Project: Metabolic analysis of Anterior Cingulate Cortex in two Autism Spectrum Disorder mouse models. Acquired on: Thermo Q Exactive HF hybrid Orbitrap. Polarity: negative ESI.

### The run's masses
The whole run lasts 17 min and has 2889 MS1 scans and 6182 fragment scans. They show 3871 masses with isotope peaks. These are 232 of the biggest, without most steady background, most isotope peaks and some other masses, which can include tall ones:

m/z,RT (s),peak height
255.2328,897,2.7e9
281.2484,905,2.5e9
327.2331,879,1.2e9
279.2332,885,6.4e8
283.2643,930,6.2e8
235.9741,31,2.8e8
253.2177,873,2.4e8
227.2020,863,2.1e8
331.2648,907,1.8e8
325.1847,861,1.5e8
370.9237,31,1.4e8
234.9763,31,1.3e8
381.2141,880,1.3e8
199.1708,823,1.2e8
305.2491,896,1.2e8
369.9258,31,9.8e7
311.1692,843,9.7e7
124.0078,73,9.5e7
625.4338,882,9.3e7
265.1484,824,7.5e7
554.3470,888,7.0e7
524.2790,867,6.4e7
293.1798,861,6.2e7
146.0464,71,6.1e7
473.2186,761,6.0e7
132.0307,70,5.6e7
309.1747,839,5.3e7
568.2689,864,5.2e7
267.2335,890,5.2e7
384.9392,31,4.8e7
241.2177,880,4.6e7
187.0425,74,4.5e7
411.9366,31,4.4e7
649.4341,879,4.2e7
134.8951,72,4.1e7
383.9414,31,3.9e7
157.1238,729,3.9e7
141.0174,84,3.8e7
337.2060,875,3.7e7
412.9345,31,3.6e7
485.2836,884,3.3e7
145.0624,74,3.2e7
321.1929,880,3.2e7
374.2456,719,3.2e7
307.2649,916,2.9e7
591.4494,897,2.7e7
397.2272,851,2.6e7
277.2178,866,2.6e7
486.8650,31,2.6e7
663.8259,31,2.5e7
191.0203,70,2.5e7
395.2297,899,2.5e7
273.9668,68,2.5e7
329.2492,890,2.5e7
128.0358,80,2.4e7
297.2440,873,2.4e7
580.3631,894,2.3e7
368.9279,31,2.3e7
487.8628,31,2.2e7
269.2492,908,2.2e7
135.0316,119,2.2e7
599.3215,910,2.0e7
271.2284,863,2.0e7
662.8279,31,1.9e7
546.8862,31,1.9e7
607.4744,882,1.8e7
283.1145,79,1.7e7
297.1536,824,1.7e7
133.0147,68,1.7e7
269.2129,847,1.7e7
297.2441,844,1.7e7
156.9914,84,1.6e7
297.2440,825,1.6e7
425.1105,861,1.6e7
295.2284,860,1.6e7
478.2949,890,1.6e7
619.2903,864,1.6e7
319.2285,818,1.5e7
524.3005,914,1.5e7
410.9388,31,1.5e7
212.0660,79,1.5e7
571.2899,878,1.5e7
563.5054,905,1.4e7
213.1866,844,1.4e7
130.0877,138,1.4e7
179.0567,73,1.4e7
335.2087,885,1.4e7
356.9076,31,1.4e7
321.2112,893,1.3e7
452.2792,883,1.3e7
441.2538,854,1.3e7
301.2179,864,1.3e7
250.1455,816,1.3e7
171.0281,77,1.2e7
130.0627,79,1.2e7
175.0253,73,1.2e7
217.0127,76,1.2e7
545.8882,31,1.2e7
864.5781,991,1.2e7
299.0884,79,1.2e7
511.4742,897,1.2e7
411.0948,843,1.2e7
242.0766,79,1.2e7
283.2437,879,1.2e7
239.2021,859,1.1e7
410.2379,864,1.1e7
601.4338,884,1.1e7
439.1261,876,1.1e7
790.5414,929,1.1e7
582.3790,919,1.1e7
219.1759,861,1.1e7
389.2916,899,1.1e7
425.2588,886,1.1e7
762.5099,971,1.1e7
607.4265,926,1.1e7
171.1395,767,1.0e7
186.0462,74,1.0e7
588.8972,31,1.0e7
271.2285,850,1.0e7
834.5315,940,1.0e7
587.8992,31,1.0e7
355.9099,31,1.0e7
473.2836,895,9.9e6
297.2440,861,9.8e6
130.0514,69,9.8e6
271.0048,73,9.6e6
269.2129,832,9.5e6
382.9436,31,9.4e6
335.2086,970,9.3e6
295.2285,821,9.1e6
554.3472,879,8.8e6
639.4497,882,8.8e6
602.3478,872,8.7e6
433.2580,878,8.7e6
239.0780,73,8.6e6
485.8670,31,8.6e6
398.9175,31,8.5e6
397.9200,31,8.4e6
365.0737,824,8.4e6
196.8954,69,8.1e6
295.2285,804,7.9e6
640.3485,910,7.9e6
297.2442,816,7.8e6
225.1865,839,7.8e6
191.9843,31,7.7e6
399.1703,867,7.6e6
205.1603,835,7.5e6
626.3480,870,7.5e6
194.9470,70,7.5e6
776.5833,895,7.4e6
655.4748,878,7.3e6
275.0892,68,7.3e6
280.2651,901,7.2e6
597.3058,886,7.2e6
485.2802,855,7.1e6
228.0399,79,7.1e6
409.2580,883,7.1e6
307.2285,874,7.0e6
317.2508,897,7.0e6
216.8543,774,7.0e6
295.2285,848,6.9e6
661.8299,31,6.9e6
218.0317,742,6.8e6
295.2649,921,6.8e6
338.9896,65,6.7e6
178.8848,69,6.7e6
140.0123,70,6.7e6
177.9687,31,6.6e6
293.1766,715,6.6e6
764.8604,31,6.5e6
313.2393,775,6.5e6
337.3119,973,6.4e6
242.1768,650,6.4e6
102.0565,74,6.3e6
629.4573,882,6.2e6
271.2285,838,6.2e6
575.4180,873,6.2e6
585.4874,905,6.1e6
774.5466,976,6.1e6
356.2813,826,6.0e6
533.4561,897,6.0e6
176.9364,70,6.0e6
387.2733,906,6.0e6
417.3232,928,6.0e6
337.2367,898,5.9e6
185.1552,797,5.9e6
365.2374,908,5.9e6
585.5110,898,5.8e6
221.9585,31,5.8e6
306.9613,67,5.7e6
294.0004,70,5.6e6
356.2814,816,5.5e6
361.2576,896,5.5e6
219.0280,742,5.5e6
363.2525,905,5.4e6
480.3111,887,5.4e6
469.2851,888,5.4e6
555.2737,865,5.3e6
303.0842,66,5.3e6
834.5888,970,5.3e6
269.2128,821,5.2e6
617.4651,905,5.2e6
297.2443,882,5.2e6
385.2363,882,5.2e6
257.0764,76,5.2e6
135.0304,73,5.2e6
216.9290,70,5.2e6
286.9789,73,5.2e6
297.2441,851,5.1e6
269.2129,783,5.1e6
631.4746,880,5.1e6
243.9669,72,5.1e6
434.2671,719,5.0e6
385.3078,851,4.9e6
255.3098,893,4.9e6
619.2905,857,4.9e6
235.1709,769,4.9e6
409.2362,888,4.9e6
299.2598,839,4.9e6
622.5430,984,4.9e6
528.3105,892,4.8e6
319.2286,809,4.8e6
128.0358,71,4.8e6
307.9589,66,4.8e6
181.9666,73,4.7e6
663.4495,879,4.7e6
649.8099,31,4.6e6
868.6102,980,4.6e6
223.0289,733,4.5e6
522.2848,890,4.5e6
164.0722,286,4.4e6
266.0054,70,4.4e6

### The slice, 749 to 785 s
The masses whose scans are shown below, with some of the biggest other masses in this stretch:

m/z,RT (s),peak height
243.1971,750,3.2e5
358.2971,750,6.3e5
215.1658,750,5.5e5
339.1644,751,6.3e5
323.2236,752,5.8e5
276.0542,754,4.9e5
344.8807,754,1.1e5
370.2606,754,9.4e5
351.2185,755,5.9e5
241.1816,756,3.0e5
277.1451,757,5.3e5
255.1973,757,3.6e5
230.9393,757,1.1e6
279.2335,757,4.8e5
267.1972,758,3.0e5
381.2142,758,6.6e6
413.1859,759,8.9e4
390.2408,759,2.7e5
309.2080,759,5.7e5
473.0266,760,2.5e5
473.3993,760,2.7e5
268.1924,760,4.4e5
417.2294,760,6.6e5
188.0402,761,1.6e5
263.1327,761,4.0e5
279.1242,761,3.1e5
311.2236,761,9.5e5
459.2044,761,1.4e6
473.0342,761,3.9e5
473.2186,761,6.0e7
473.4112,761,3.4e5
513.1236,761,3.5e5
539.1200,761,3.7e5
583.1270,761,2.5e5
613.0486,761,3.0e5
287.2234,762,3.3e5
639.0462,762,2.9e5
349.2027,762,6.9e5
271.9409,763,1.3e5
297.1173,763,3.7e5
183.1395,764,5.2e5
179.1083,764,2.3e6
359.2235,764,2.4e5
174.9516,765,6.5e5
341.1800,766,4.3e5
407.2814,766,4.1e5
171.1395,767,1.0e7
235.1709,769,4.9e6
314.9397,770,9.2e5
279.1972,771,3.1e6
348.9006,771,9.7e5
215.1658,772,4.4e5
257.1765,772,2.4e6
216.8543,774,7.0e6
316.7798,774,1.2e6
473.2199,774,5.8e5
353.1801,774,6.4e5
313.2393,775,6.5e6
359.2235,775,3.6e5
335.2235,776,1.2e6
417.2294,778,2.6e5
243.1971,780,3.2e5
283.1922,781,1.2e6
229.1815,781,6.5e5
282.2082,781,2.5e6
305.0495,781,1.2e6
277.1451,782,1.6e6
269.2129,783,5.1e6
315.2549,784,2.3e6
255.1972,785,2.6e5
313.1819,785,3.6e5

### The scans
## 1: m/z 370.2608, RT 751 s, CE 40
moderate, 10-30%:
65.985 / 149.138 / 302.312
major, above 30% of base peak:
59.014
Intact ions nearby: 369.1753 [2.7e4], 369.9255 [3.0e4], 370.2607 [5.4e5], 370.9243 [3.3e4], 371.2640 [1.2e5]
Composition C20H36NO5-; not identified further.
Peak assignments:
59.014 C2H3O2-

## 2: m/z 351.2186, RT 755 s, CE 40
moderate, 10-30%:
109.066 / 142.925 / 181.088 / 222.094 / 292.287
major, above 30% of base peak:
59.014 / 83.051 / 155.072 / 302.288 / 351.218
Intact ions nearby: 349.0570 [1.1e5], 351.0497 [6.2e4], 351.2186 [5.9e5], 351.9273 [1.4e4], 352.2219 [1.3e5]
Ion C20H31O5-, likely [M-H]- of C20H32O5; structure open.
Peak assignments:
59.014 C2H3O2-
83.051 C5H7O-
109.066 C7H9O-
155.072 C8H11O3-
181.088 C10H13O3-
351.218 C20H31O5- precursor
Chance of each structure for C20H32O5 [M-H]-:
CCCCCC=CC=CC1CC(C(O)CC=CCCCC(=O)O)OO1 (22%)
11-acetyl-12-formyl-8-hydroxyheptadeca-5,9-dienoic acid, CCCCCC(C=O)C(C=CC(O)CC=CCCCC(=O)O)C(C)=O (9%)
not listed (69%)

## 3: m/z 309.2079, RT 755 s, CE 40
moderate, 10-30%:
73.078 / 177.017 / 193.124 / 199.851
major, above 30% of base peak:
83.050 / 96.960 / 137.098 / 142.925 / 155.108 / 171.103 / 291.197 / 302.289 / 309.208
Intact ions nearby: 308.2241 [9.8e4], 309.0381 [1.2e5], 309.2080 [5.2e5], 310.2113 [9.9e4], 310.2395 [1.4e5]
Ion C18H29O4-, likely [M-H]- of C18H30O4; structure open.
Peak assignments:
83.050 C5H7O-
137.098 C9H13O-
155.108 C9H15O2-
171.103 C9H15O3-
193.124 C12H17O2-
291.197 C18H27O3- (H2O lost)
309.208 C18H29O4- precursor

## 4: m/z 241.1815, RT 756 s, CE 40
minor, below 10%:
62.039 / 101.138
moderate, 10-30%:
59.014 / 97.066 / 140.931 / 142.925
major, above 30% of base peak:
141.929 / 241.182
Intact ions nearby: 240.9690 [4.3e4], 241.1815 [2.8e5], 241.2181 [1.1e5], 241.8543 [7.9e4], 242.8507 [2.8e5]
Ion formula probably C14H25O3-. A better scan would help confirm this. The spectrum may be mixed.

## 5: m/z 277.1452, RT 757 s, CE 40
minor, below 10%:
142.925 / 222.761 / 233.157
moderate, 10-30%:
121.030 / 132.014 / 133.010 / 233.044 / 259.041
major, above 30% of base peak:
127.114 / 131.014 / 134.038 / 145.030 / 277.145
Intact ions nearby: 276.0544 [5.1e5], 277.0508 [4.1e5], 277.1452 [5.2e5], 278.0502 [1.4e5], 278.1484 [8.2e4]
Ion C16H21O4-, likely [M-H]- of C16H22O4; structure open. Likely class: Benzene and substituted derivatives.
Peak assignments:
121.030 C7H5O2-
127.114 C8H15O-
134.038 C8H6O2-•
145.030 C9H5O2-
277.145 C16H21O4- precursor
Chance of each structure for C16H22O4 [M-H]-:
Octyl hydrogen phthalate, CCCCCCCCOC(=O)c1ccccc1C(=O)O (25%)
MEHP, CCCCC(CC)COC(=O)c1ccccc1C(=O)O (13%)
not listed (62%)

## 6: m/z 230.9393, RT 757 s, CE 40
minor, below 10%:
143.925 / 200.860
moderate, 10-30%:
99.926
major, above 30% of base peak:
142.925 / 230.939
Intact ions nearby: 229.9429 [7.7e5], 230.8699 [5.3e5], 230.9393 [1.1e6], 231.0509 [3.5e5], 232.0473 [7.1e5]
Likely inorganic or metal-containing ion.

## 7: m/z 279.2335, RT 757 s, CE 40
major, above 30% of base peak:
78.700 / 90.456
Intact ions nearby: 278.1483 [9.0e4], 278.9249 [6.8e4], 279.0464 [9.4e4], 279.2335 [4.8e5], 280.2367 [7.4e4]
Ion formula probably C18H31O2-. A better scan would help confirm this. Much of the strong signal is not assigned to this ion.

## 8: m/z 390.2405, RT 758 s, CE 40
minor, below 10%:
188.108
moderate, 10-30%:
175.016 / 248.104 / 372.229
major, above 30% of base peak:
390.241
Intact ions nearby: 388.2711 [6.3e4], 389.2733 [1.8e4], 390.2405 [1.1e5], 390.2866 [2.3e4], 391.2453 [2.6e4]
Ion C21H32N3O4-, likely [M-H]- of C21H33N3O4; structure open. A better scan would help confirm this.
Peak assignments:
248.104 C12H14N3O3-
372.229 C21H30N3O3- (H2O lost)
390.241 C21H32N3O4- precursor
Chance of each structure for C21H33N3O4 [M-H]-:
CC(C)(C)C(=O)Nc1cc(NC(=O)C(C)(C)C)c(O)c(NC(=O)C(C)(C)C)c1 (in silico) (11%)
CC(C)(C)NC(=O)c1cc(NC(=O)C(C)(C)C)c(O)c(NC(=O)C(C)(C)C)c1 (5%)
not listed (84%)

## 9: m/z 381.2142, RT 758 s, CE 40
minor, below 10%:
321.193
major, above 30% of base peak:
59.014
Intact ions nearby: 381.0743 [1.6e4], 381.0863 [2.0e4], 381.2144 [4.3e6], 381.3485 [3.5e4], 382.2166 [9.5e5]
Tentative formulas, best first: C17H33O9- 0.75. Assuming C17H33O9-: assigned ions: 321.193 C15H29O7-, 59.014 C2H3O2-. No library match.

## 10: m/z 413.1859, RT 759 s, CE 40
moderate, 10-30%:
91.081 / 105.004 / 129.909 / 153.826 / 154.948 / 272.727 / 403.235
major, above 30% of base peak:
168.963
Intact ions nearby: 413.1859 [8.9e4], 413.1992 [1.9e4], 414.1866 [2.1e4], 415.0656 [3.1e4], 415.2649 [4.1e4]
Ion formula probably C24H24F3N2O-. This ion alone may not settle the call. Much of the strong signal is not assigned to this ion.

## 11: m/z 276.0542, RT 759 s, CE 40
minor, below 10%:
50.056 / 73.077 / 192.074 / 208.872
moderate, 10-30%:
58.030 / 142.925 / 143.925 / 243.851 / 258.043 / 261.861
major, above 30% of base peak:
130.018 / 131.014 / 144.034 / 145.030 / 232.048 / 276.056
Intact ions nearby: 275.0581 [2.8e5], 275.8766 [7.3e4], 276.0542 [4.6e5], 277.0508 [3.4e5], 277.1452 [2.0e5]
Neutral losses: H2O to 258.043. Formula: undetermined. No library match.

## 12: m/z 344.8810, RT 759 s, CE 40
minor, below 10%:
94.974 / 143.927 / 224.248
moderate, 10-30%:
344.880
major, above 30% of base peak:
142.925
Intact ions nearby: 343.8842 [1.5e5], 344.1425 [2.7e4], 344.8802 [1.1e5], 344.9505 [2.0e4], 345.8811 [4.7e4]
Likely inorganic or metal-containing ion.

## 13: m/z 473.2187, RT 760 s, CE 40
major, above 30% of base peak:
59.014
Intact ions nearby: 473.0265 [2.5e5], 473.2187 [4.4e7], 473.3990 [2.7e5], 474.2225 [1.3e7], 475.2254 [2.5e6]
Ion formula probably C26H33O8-. A better scan would help confirm this.
Peak assignments:
59.014 C2H3O2-

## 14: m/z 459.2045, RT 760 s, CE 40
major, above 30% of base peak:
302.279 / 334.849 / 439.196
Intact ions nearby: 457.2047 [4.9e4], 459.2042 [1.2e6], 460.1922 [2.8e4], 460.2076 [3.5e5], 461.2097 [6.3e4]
Ion formula probably C25H31O8-. A better scan would help confirm this. Much of the strong signal is not assigned to this ion.

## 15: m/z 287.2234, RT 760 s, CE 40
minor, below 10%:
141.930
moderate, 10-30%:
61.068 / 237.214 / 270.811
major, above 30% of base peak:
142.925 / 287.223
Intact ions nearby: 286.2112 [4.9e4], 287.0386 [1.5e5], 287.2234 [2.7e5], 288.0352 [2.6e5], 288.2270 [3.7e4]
Ion formula probably C16H31O4-.

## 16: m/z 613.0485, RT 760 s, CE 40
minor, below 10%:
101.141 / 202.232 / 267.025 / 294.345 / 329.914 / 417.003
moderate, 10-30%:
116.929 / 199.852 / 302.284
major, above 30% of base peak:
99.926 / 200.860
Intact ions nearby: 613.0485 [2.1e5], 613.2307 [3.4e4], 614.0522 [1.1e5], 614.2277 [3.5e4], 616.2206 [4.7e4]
Likely inorganic or metal-containing ion.

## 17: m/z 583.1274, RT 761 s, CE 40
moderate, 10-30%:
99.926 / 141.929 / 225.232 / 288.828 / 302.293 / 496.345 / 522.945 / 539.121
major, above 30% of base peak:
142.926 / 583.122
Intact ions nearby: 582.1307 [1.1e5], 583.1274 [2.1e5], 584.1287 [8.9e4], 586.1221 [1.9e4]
Likely inorganic or metal-containing ion.

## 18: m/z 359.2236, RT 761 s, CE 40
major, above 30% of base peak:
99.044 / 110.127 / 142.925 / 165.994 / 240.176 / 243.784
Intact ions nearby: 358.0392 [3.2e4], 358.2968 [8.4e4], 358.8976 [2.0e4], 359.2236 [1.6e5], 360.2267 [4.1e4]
Ion formula probably C22H31O4-. A better scan would help confirm this. Much of the strong signal is not assigned to this ion.

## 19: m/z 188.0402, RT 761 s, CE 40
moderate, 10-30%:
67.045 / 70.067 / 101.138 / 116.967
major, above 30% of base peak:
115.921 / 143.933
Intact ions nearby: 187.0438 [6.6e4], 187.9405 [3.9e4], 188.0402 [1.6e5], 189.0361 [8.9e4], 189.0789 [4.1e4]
Likely inorganic or metal-containing ion.

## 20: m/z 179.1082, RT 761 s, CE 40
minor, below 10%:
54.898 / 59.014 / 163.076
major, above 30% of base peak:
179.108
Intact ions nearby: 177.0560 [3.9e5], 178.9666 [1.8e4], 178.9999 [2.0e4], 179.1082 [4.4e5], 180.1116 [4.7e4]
Composition C11H15O2-; not identified further.
Peak assignments:
59.014 C2H3O2-
163.076 C10H11O2- (CH4 lost)
179.108 C11H15O2- precursor

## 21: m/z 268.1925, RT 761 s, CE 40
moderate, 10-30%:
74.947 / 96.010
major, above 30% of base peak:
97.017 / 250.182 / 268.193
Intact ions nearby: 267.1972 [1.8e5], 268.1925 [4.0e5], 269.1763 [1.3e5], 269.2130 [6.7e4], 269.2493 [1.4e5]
Composition C15H26NO3-; not identified further.
Peak assignments:
96.010 C4H2NO2-
97.017 C4H3NO2-•
250.182 C15H24NO2- (H2O lost)
268.193 C15H26NO3- precursor

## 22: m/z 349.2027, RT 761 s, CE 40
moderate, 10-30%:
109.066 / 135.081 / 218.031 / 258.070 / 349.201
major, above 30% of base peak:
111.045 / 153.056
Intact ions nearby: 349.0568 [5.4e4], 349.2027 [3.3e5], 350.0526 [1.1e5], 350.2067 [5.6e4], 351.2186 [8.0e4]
Ion C20H29O5-, likely [M-H]- of C20H30O5; structure open.
Peak assignments:
109.066 C7H9O-
111.045 C6H7O2-
135.081 C9H11O-
153.056 C8H9O3-
349.201 C20H29O5- precursor

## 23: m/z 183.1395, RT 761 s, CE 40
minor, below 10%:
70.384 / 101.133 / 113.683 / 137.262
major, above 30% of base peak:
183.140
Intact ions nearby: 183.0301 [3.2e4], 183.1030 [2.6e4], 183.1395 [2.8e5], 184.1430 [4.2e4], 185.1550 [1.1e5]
Ion formula probably C11H19O2-. A better scan would help confirm this.

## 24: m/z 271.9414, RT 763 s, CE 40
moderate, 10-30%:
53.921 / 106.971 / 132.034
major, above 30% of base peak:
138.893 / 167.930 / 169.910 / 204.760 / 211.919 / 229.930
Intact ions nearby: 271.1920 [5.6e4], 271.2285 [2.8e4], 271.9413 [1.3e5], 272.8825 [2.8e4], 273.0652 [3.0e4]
Likely inorganic or metal-containing ion.

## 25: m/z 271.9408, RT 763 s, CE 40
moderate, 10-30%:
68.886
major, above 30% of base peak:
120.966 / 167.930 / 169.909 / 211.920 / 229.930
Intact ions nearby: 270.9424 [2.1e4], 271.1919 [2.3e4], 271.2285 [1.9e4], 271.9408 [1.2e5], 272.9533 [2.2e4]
Likely inorganic or metal-containing ion.

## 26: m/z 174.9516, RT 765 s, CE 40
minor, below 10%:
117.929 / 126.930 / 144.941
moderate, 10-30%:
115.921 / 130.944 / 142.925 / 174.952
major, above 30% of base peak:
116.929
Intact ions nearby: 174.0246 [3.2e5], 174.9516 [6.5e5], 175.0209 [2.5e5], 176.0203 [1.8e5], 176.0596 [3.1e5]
Likely inorganic or metal-containing ion.

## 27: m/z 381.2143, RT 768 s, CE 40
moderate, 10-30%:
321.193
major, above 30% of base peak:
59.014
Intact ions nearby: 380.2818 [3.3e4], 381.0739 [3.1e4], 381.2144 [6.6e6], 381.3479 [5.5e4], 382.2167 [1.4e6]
Neutral losses: C2H4O2 to 321.193. Tentative formulas, best first: C17H33O9- 0.86. Assuming C17H33O9-: assigned ions: 321.193 C15H29O7-, 59.014 C2H3O2-. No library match.

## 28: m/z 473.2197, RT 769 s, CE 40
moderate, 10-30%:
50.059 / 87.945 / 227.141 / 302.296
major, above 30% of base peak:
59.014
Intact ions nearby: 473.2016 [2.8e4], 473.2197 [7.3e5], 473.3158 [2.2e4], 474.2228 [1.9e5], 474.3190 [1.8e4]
Ion formula probably C26H33O8-. A better scan would help confirm this.
Peak assignments:
59.014 C2H3O2-

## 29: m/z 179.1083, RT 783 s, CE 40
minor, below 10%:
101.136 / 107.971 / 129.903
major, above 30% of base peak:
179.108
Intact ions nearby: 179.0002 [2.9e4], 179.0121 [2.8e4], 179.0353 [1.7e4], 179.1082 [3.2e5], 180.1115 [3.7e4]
Ion formula probably C11H15O2-.

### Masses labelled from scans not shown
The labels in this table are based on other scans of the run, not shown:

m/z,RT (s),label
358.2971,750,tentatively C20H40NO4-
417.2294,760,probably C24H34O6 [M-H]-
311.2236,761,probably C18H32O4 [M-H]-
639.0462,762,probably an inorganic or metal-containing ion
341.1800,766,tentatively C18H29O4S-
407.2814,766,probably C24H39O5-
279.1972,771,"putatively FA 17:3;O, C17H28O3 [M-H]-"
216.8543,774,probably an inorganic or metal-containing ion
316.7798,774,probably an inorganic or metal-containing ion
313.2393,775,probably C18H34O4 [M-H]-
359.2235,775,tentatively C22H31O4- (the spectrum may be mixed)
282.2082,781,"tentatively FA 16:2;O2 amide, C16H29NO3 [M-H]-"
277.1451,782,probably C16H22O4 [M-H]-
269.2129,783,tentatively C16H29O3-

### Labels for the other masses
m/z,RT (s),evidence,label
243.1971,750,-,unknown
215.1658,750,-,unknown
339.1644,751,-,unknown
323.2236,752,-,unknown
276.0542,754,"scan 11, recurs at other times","unknown (perhaps background, or a peak's tail)"
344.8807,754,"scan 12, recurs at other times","probably an inorganic or metal-containing ion (perhaps background, or a peak's tail)"
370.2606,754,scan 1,C20H36NO5-
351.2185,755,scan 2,probably C20H32O5 [M-H]-
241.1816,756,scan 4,tentatively C14H25O3- (the spectrum may be mixed)
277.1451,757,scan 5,probably C16H22O4 [M-H]-
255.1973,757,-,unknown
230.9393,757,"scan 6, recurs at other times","probably an inorganic or metal-containing ion (perhaps background, or a peak's tail)"
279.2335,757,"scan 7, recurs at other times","tentatively C18H31O2- (the spectrum may be mixed) (perhaps background, or a peak's tail)"
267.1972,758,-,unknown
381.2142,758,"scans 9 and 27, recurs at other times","unknown (perhaps background, or a peak's tail)"
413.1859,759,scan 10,tentatively C24H24F3N2O- (the spectrum may be mixed)
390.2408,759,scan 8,probably C21H33N3O4 [M-H]-
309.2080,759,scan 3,probably C18H30O4 [M-H]-
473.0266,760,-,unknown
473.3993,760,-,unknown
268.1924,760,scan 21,C15H26NO3-
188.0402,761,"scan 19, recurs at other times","probably an inorganic or metal-containing ion (perhaps background, or a peak's tail)"
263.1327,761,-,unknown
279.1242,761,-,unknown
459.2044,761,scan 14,tentatively C25H31O8- (the spectrum may be mixed)
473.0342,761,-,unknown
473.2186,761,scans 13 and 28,tentatively C26H33O8-
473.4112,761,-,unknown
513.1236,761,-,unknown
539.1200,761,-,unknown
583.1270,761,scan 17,probably an inorganic or metal-containing ion
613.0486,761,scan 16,probably an inorganic or metal-containing ion
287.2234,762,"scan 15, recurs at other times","tentatively C16H31O4- (perhaps background, or a peak's tail)"
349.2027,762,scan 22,probably C20H30O5 [M-H]-
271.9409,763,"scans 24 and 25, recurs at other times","probably an inorganic or metal-containing ion (perhaps background, or a peak's tail)"
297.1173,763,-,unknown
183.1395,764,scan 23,tentatively C11H19O2-
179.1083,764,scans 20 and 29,C11H15O2-
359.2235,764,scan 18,tentatively C22H31O4- (the spectrum may be mixed)
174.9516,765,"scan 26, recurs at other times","probably an inorganic or metal-containing ion (perhaps background, or a peak's tail)"
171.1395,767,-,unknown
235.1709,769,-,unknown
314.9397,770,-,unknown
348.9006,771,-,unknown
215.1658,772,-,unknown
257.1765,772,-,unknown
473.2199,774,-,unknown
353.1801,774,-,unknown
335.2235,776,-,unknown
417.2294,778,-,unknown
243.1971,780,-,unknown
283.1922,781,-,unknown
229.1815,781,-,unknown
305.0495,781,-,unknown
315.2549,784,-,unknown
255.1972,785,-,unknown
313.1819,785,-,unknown